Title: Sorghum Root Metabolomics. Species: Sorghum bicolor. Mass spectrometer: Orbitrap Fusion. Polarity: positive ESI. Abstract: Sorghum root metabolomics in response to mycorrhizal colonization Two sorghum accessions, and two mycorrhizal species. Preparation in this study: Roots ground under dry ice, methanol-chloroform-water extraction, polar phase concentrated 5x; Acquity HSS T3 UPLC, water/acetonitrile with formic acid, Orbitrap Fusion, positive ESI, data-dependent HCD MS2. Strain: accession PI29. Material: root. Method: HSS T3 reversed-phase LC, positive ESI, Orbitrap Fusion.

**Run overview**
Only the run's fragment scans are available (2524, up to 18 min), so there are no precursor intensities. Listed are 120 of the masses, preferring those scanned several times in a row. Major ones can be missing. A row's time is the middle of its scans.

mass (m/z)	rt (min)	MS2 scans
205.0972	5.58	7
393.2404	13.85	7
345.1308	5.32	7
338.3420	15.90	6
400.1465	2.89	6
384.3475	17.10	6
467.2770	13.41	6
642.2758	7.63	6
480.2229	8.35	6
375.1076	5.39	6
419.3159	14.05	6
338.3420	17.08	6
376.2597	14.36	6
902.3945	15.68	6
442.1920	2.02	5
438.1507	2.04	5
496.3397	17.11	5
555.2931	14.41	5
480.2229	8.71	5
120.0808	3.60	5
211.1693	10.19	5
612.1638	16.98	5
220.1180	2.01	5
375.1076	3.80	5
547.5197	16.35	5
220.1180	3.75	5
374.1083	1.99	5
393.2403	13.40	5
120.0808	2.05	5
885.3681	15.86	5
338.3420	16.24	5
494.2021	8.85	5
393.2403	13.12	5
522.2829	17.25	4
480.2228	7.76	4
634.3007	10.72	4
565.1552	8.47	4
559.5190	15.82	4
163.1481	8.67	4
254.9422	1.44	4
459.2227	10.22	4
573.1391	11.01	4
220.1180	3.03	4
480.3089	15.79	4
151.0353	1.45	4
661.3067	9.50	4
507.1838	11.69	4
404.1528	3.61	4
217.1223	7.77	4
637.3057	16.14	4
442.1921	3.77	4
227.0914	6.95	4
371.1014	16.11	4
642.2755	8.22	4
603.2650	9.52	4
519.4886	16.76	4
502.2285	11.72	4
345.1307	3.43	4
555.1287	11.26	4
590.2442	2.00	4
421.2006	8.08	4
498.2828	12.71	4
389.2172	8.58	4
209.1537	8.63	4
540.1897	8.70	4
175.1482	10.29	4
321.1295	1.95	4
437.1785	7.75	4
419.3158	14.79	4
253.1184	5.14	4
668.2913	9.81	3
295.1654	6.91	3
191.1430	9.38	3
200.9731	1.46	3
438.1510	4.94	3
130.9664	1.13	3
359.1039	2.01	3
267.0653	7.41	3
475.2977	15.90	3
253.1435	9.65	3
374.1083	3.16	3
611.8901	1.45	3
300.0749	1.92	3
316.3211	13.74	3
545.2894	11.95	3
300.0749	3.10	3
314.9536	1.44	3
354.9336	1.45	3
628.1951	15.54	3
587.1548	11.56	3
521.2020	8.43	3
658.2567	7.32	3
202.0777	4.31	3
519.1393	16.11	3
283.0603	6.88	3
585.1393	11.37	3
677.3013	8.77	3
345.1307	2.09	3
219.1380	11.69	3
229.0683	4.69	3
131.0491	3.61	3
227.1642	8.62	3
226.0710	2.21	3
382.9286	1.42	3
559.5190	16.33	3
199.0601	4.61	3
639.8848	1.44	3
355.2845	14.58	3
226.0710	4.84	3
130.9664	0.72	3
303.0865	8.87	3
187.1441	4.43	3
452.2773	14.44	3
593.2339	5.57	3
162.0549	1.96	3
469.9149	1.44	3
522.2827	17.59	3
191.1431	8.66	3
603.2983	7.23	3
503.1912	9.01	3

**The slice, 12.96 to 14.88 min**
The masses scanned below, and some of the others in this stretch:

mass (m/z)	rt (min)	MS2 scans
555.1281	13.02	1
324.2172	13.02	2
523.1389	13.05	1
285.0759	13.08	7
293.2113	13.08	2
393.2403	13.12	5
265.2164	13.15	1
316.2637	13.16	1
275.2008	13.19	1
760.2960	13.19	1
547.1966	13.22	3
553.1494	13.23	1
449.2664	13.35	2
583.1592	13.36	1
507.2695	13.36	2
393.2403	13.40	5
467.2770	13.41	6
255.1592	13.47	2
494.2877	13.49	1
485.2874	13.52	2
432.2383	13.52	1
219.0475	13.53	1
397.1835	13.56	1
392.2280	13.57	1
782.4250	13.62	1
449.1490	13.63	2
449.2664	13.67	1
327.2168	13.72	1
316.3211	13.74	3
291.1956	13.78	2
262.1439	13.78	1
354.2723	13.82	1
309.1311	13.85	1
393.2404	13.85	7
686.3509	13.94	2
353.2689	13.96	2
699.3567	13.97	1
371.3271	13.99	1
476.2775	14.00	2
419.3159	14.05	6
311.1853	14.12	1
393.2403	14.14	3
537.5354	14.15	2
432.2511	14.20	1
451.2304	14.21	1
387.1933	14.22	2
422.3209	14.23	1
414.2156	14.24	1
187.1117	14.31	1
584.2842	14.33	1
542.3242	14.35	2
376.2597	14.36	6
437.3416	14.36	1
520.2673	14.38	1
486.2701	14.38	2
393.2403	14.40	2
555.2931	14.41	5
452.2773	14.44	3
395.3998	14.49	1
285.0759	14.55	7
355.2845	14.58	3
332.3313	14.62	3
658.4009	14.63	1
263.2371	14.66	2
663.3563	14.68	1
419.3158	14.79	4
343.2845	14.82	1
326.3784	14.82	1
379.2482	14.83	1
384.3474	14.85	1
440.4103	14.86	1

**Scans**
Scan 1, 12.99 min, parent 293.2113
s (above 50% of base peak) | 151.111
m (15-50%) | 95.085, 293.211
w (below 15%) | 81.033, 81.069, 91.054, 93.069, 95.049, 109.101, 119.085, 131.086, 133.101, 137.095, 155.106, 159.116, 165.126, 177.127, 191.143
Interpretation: Ion formula C18H29O3+; adduct and structure open.
Annotated peaks:
- 81.033 C5H5O+
- 81.069 C6H9+
- 91.054 C7H7+
- 93.069 C7H9+
- 95.049 C6H7O+
- 95.085 C7H11+
- 109.101 C8H13+
- 119.085 C9H11+
- 133.101 C10H13+
- 137.095 C9H13O+
- 151.111 C10H15O+
- 155.106 C9H15O2+
- 159.116 C12H15+
- 165.126 C11H17O+
- 177.127 C12H17O+
- 191.143 C13H19O+
- 293.211 C18H29O3+ (precursor)

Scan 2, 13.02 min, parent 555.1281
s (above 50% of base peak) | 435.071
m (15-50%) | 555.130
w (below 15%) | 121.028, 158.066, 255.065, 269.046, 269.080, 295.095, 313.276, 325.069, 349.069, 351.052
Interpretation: Ion formula C31H23O10+; adduct and structure open.

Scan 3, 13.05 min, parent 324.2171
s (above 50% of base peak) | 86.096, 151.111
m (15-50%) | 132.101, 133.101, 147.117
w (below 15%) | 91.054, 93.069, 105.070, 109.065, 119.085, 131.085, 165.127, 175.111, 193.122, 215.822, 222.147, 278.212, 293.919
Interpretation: [M+H]+ of C18H29NO4. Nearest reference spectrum JA-L-Ile, CCC=CCC1C(=O)CCC1CC(=O)NC(C(=O)O)C(C)CC; the fit is partial, so an isomer is as likely.
Annotated peaks:
- 86.096 C5H12N+
- 91.054 C7H7+
- 93.069 C7H9+
- 105.070 C8H9+
- 109.065 C7H9O+
- 119.085 C9H11+
- 131.085 C10H11+
- 132.101 C6H14NO2+
- 133.101 C10H13+
- 147.117 C11H15+
- 151.111 C10H15O+
- 165.127 C11H17O+
- 175.111 C12H15O+
- 193.122 C12H17O2+

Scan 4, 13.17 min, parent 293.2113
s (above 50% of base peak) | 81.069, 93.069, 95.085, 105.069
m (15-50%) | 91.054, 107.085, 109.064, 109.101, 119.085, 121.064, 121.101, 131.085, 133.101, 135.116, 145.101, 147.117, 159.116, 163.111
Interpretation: Ion formula C18H29O3+; adduct and structure open.
Annotated peaks:
- 81.069 C6H9+
- 91.054 C7H7+
- 93.069 C7H9+
- 95.085 C7H11+
- 105.069 C8H9+
- 107.085 C8H11+
- 109.064 C7H9O+
- 109.101 C8H13+
- 119.085 C9H11+
- 121.064 C8H9O+
- 121.101 C9H13+
- 131.085 C10H11+
- 133.101 C10H13+
- 135.116 C10H15+
- 145.101 C11H13+
- 147.117 C11H15+
- 159.116 C12H15+
- 163.111 C11H15O+

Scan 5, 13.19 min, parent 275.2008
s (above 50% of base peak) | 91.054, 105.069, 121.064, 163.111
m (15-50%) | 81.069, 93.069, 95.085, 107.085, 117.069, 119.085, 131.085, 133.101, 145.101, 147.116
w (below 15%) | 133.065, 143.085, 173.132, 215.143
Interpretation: Ion formula C18H27O2+; adduct and structure open.
Annotated peaks:
- 81.069 C6H9+
- 91.054 C7H7+
- 93.069 C7H9+
- 95.085 C7H11+
- 105.069 C8H9+
- 107.085 C8H11+
- 117.069 C9H9+
- 119.085 C9H11+
- 121.064 C8H9O+
- 131.085 C10H11+
- 133.065 C9H9O+
- 133.101 C10H13+
- 143.085 C11H11+
- 145.101 C11H13+
- 147.116 C11H15+
- 163.111 C11H15O+
- 173.132 C13H17+
- 215.143 C15H19O+ (loss of C3H8O)

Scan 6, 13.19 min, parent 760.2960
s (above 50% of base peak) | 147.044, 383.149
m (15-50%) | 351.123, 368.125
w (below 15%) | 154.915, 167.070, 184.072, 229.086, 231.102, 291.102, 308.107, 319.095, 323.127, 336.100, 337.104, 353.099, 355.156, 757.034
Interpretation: Best ion formula, uncertain: C41H46NO13+.
Annotated peaks:
- 147.044 C9H7O2+
- 167.070 C9H11O3+
- 229.086 C14H13O3+
- 231.102 C14H15O3+
- 308.107 C22H14NO+
- 319.095 C20H15O4+
- 323.127 C20H19O4+
- 336.100 C23H14NO2+
- 351.123 C24H17NO2+•
- 368.125 C21H20O6+•
- 383.149 C25H21NO3+•

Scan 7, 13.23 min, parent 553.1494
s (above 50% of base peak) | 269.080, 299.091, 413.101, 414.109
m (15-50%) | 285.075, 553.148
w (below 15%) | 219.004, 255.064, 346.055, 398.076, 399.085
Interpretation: Formula candidates: C32H25O9+, score 0.89. The first would be C32H24O9 as [M+H]+. Assuming C32H25O9+: assigned ions: 413.101 C25H17O6+, 399.085 C24H15O6+, 299.091 C17H15O5+, 285.075 C16H13O5+, 269.080 C16H13O4+, 255.064 C15H11O4+. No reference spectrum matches.

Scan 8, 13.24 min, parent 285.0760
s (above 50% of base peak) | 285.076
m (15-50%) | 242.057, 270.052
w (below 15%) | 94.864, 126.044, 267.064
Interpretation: Ion formula C16H13O5+; adduct and structure open.
Annotated peaks:
- 242.057 C14H10O4+•
- 267.064 C16H11O4+ (loss of H2O)
- 270.052 C15H10O5+•
- 285.076 C16H13O5+ (precursor)

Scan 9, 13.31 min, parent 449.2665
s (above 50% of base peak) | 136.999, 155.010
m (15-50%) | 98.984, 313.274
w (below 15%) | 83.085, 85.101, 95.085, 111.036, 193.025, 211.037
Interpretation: Ion formula C22H42O7P+; adduct and structure open. This ion alone may not settle the call.
Annotated peaks:
- 83.085 C6H11+
- 85.101 C6H13+
- 95.085 C7H11+
- 98.984 H4O4P+
- 136.999 C3H6O4P+
- 155.010 C3H8O5P+
- 193.025 C6H10O5P+
- 211.037 C6H12O6P+

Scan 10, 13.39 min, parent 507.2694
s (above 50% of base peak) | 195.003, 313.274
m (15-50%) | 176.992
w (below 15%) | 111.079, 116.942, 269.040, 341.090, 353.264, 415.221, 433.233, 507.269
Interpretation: Ion formula C22H45NaO9P+; adduct and structure open.
Annotated peaks:
- 176.992 C3H7NaO5P+
- 195.003 C3H9NaO6P+
- 353.264 C19H38NaO4+
- 415.221 C19H37NaO6P+ (loss of C3H8O3)
- 433.233 C21H38O7P+
- 507.269 C22H45NaO9P+ (precursor)

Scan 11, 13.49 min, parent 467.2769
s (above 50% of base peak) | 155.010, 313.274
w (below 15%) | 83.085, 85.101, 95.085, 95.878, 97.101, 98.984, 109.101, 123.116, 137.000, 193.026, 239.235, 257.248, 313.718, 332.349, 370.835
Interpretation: Ion formula C22H44O8P+; adduct and structure open. Likely class: Glycerophospholipids.
Annotated peaks:
- 83.085 C6H11+
- 85.101 C6H13+
- 95.085 C7H11+
- 97.101 C7H13+
- 98.984 H4O4P+
- 109.101 C8H13+
- 123.116 C9H15+
- 137.000 C3H6O4P+
- 155.010 C3H8O5P+
- 313.274 C19H37O3+

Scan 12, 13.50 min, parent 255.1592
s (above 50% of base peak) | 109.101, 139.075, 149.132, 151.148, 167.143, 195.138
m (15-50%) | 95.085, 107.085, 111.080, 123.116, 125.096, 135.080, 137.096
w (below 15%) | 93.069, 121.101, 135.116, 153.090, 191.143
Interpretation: Ion formula C14H23O4+; adduct and structure open.
Annotated peaks:
- 93.069 C7H9+
- 95.085 C7H11+
- 107.085 C8H11+
- 109.101 C8H13+
- 111.080 C7H11O+
- 121.101 C9H13+
- 123.116 C9H15+
- 125.096 C8H13O+
- 135.080 C9H11O+
- 135.116 C10H15+
- 137.096 C9H13O+
- 139.075 C8H11O2+
- 149.132 C11H17+
- 151.148 C11H19+
- 153.090 C9H13O2+
- 167.143 C11H19O+ (loss of C3H4O3)
- 191.143 C13H19O+ (loss of CH2O2 + H2O)
- 195.138 C12H19O2+ (loss of C2H4O2)

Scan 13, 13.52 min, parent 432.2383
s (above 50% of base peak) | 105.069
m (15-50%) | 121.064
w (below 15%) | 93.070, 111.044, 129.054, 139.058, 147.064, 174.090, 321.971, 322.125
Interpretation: Best ion formula, uncertain: C24H34NO6+.
Annotated peaks:
- 93.070 C7H9+
- 105.069 C8H9+
- 111.044 C6H7O2+
- 121.064 C8H9O+
- 129.054 C6H9O3+

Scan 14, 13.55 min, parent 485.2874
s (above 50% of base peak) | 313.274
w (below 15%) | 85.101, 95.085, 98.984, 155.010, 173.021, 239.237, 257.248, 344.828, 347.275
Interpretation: [M+H]+ of C22H45O9P. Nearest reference: LPG 16:0; the fit is partial. The spectrum gives chain length, not branching or attachment site.
Annotated peaks:
- 155.010 C3H8O5P+
- 173.021 C3H10O6P+
- 239.237 C16H31O+
- 257.248 C16H33O2+
- 313.274 C19H37O3+

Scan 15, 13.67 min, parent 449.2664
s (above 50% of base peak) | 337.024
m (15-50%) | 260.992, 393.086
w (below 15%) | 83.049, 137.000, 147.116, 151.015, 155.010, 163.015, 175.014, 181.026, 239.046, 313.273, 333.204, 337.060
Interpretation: By mass alone: 147.116 C11H15+, 83.049 C5H7O+. No formula scored well. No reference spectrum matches.

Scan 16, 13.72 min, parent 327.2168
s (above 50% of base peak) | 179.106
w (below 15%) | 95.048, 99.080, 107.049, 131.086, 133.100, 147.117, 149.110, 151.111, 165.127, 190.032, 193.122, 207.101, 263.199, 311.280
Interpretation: Likely formula C18H30O5 ([M+H]+, ion C18H31O5+).
Annotated peaks:
- 99.080 C6H11O+
- 107.049 C7H7O+
- 131.086 C10H11+
- 133.100 C10H13+
- 151.111 C10H15O+
- 165.127 C11H17O+
- 179.106 C11H15O2+
- 193.122 C12H17O2+
- 263.199 C17H27O2+ (loss of CH2O2 + H2O)

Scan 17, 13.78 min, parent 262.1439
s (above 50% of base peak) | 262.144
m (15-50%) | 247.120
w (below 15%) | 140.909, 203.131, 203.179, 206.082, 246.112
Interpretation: Likely formula C15H19NO3 ([M+H]+, ion C15H20NO3+). This scan alone may not settle the call.
Annotated peaks:
- 246.112 C14H16NO3+ (loss of CH4)
- 247.120 C14H17NO3+•
- 262.144 C15H20NO3+ (precursor)

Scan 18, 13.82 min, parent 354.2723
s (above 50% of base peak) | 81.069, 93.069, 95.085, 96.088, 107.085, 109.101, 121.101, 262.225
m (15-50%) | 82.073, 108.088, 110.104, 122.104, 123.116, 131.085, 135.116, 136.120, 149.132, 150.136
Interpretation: A weak lead: MG 18:3, C21H36O4, [M+H]+. What was isolated is the M+1 isotope of that ion.

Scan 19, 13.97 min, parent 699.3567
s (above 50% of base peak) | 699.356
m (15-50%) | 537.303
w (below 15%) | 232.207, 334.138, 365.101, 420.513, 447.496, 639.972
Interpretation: Best ion formula, uncertain: C33H56NaO14+. This scan alone may not settle the call.
Annotated peaks:
- 365.101 C21H17O6+
- 699.356 C33H56NaO14+ (precursor)

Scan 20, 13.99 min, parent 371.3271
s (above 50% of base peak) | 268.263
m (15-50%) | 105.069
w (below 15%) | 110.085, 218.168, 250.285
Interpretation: Best ion formula, uncertain: C21H43N2O3+.
Annotated peaks:
- 105.069 C8H9+
- 268.263 C17H34NO+

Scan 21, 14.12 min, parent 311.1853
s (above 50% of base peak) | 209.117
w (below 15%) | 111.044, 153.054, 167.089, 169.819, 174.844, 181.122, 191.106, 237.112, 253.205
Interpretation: Likely formula C17H26O5 ([M+H]+, ion C17H27O5+).
Annotated peaks:
- 111.044 C6H7O2+
- 153.054 C8H9O3+
- 181.122 C11H17O2+
- 191.106 C12H15O2+
- 209.117 C12H17O3+

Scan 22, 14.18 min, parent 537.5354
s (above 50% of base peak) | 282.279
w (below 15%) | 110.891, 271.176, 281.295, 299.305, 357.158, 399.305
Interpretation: [M+H]+ of C34H68N2O2; a weak lead is N-[2-(hexadecanoylamino)ethyl]hexadecanamide, CCCCCCCCCCCCCCCC(=O)NCCNC(=O)CCCCCCCCCCCCCCC or something close to it.
Annotated peaks:
- 281.295 C18H37N2+
- 282.279 C18H36NO+
- 299.305 C18H39N2O+
Candidates for C34H68N2O2 [M+H]+, with the chance of each:
- N-[2-(hexadecanoylamino)ethyl]hexadecanamide, CCCCCCCCCCCCCCCC(=O)NCCNC(=O)CCCCCCCCCCCCCCC: 0.42
- 2-hexyl-N-[2-(2-hexyldecanoylamino)ethyl]decanamide, CCCCCCCCC(CCCCCC)C(=O)NCCNC(=O)C(CCCCCC)CCCCCCCC: 0.04
- not listed: 0.54

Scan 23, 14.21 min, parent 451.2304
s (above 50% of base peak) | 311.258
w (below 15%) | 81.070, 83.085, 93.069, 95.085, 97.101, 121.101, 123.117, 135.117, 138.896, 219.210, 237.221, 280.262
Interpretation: By mass alone: 123.117 C9H15+, 121.101 C9H13+, 97.101 C7H13+, 95.085 C7H11+, 83.085 C6H11+. No formula scored well. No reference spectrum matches.

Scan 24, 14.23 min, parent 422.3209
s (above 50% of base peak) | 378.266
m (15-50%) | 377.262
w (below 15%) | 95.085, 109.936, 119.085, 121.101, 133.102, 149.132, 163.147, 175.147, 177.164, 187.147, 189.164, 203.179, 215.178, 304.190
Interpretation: Neutral losses: C2H7N to 377.262. By mass alone: 163.147 C12H19+, 149.132 C11H17+, 121.101 C9H13+, 119.085 C9H11+. No formula scored well. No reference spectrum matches.

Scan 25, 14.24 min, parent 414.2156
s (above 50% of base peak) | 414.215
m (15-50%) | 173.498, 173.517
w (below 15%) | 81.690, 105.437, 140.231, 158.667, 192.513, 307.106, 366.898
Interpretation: Best ion formula, uncertain: C21H33KN3O3+. This ion alone may not settle the call.

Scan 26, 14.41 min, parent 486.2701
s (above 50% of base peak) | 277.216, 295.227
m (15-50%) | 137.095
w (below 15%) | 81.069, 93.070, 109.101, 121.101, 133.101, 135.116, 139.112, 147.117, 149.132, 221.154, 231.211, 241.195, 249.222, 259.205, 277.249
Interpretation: Best ion formula, uncertain: C24H40NO9+. This scan alone may not settle the call.
Annotated peaks:
- 81.069 C6H9+
- 93.070 C7H9+
- 109.101 C8H13+
- 121.101 C9H13+
- 133.101 C10H13+
- 135.116 C10H15+
- 137.095 C9H13O+
- 139.112 C9H15O+
- 147.117 C11H15+
- 149.132 C11H17+
- 221.154 C14H21O2+
- 231.211 C17H27+
- 241.195 C18H25+
- 259.205 C18H27O+
- 277.216 C18H29O2+
- 295.227 C18H31O3+

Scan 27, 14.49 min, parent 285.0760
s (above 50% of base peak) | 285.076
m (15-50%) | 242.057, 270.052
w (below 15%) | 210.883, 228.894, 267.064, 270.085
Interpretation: [M+H]+ of C16H12O5; a weak lead is Acacetin, COc1ccc(-c2cc(=O)c3c(O)cc(O)cc3o2)cc1 or something close to it.
Annotated peaks:
- 242.057 C14H10O4+•
- 267.064 C16H11O4+ (loss of H2O)
- 270.052 C15H10O5+•
- 285.076 C16H13O5+ (precursor)
Candidates for C16H12O5 [M+H]+, with the chance of each:
- Acacetin, COc1ccc(-c2cc(=O)c3c(O)cc(O)cc3o2)cc1: 0.21
- Genkwanin, COc1cc(O)c2c(=O)cc(-c3ccc(O)cc3)oc2c1: 0.08
- not listed: 0.71

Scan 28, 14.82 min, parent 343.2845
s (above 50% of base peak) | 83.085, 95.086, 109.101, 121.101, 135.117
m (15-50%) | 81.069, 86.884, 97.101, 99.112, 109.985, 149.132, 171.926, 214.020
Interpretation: Likely the lipid MG 17:1 (C20H38O4, [M+H]+).
Annotated peaks:
- 81.069 C6H9+
- 83.085 C6H11+
- 95.086 C7H11+
- 97.101 C7H13+
- 109.101 C8H13+
- 121.101 C9H13+
- 135.117 C10H15+
- 149.132 C11H17+

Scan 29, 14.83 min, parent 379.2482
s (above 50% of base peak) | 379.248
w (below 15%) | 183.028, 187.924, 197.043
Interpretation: Likely formula C22H34O5 ([M+H]+, ion C22H35O5+).
Annotated peaks:
- 183.028 C8H7O5+
- 197.043 C9H9O5+
- 379.248 C22H35O5+ (precursor)

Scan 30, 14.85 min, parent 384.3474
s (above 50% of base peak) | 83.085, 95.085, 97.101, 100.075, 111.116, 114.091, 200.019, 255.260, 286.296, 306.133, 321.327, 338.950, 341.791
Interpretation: Likely formula C23H45NO3 ([M+H]+, ion C23H46NO3+).
Annotated peaks:
- 83.085 C6H11+
- 95.085 C7H11+
- 97.101 C7H13+
- 100.075 C5H10NO+
- 111.116 C8H15+
- 114.091 C6H12NO+

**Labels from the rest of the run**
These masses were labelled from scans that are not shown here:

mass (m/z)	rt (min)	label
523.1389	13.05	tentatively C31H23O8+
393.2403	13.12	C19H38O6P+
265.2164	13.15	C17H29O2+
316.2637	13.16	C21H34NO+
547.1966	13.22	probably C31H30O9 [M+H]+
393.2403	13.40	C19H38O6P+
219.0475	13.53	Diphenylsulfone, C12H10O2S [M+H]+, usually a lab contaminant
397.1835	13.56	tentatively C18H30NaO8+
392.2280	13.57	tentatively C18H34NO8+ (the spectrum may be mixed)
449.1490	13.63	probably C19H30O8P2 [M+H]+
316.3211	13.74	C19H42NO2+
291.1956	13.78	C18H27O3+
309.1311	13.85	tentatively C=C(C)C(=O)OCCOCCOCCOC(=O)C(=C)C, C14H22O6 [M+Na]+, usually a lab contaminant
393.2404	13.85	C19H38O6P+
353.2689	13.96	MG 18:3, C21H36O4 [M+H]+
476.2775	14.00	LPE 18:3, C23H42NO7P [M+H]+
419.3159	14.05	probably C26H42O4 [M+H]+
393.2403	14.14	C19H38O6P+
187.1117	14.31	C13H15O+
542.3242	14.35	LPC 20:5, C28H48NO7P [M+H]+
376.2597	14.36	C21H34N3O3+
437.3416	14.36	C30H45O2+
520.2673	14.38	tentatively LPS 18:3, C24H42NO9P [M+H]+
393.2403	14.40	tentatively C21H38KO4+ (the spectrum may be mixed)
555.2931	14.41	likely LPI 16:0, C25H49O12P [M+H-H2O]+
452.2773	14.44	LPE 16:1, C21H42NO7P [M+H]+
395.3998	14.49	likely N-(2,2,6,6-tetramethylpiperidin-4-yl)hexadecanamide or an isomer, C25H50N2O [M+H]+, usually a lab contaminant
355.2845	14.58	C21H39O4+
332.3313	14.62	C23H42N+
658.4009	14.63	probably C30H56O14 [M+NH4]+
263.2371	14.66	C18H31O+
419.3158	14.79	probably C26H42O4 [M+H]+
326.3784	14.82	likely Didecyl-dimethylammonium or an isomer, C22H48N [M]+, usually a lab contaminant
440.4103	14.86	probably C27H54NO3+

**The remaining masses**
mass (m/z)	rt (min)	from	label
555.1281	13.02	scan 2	probably C31H23O10+
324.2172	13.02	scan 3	tentatively JA-L-Ile or an isomer, C18H29NO4 [M+H]+
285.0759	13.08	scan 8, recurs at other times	C16H13O5+ (perhaps background, or a peak's tail)
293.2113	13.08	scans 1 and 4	C18H29O3+
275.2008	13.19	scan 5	C18H27O2+
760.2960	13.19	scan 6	tentatively C41H46NO13+
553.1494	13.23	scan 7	unknown
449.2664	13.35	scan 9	probably C22H42O7P+
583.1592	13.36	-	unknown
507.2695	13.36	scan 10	C22H45NaO9P+
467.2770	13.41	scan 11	C22H44O8P+
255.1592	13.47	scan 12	C14H23O4+
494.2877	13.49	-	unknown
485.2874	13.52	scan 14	tentatively LPG 16:0 or an isomer, C22H45O9P [M+H]+
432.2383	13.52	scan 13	tentatively C24H34NO6+
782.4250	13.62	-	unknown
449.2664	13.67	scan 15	unknown
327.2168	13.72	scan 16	probably C18H30O5 [M+H]+
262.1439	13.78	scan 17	probably C15H19NO3 [M+H]+
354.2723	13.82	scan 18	perhaps an isotope peak of C21H37O4+
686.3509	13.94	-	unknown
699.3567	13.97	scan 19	tentatively C33H56NaO14+
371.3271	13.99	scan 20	tentatively C21H43N2O3+
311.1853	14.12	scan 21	probably C17H26O5 [M+H]+
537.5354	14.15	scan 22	tentatively N-[2-(hexadecanoylamino)ethyl]hexadecanamide or an isomer, C34H68N2O2 [M+H]+, usually a lab contaminant
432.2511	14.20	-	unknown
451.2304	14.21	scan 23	unknown
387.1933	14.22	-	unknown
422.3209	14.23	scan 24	unknown
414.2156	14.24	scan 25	tentatively C21H33KN3O3+
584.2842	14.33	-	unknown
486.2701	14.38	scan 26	tentatively C24H40NO9+
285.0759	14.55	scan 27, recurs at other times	tentatively Acacetin or an isomer, C16H12O5 [M+H]+ (perhaps background, or a peak's tail)
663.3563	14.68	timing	probably [M+Na]+ of the molecule that gives 658.4009 (C30H56O14)
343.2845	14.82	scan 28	likely MG 17:1, C20H38O4 [M+H]+
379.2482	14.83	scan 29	probably C22H34O5 [M+H]+
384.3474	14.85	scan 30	probably C23H45NO3 [M+H]+

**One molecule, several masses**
- At 14.63 min, 2 masses probably come from one molecule, C30H56O14: 658.4009 [M+NH4]+ and 663.3563 [M+Na]+.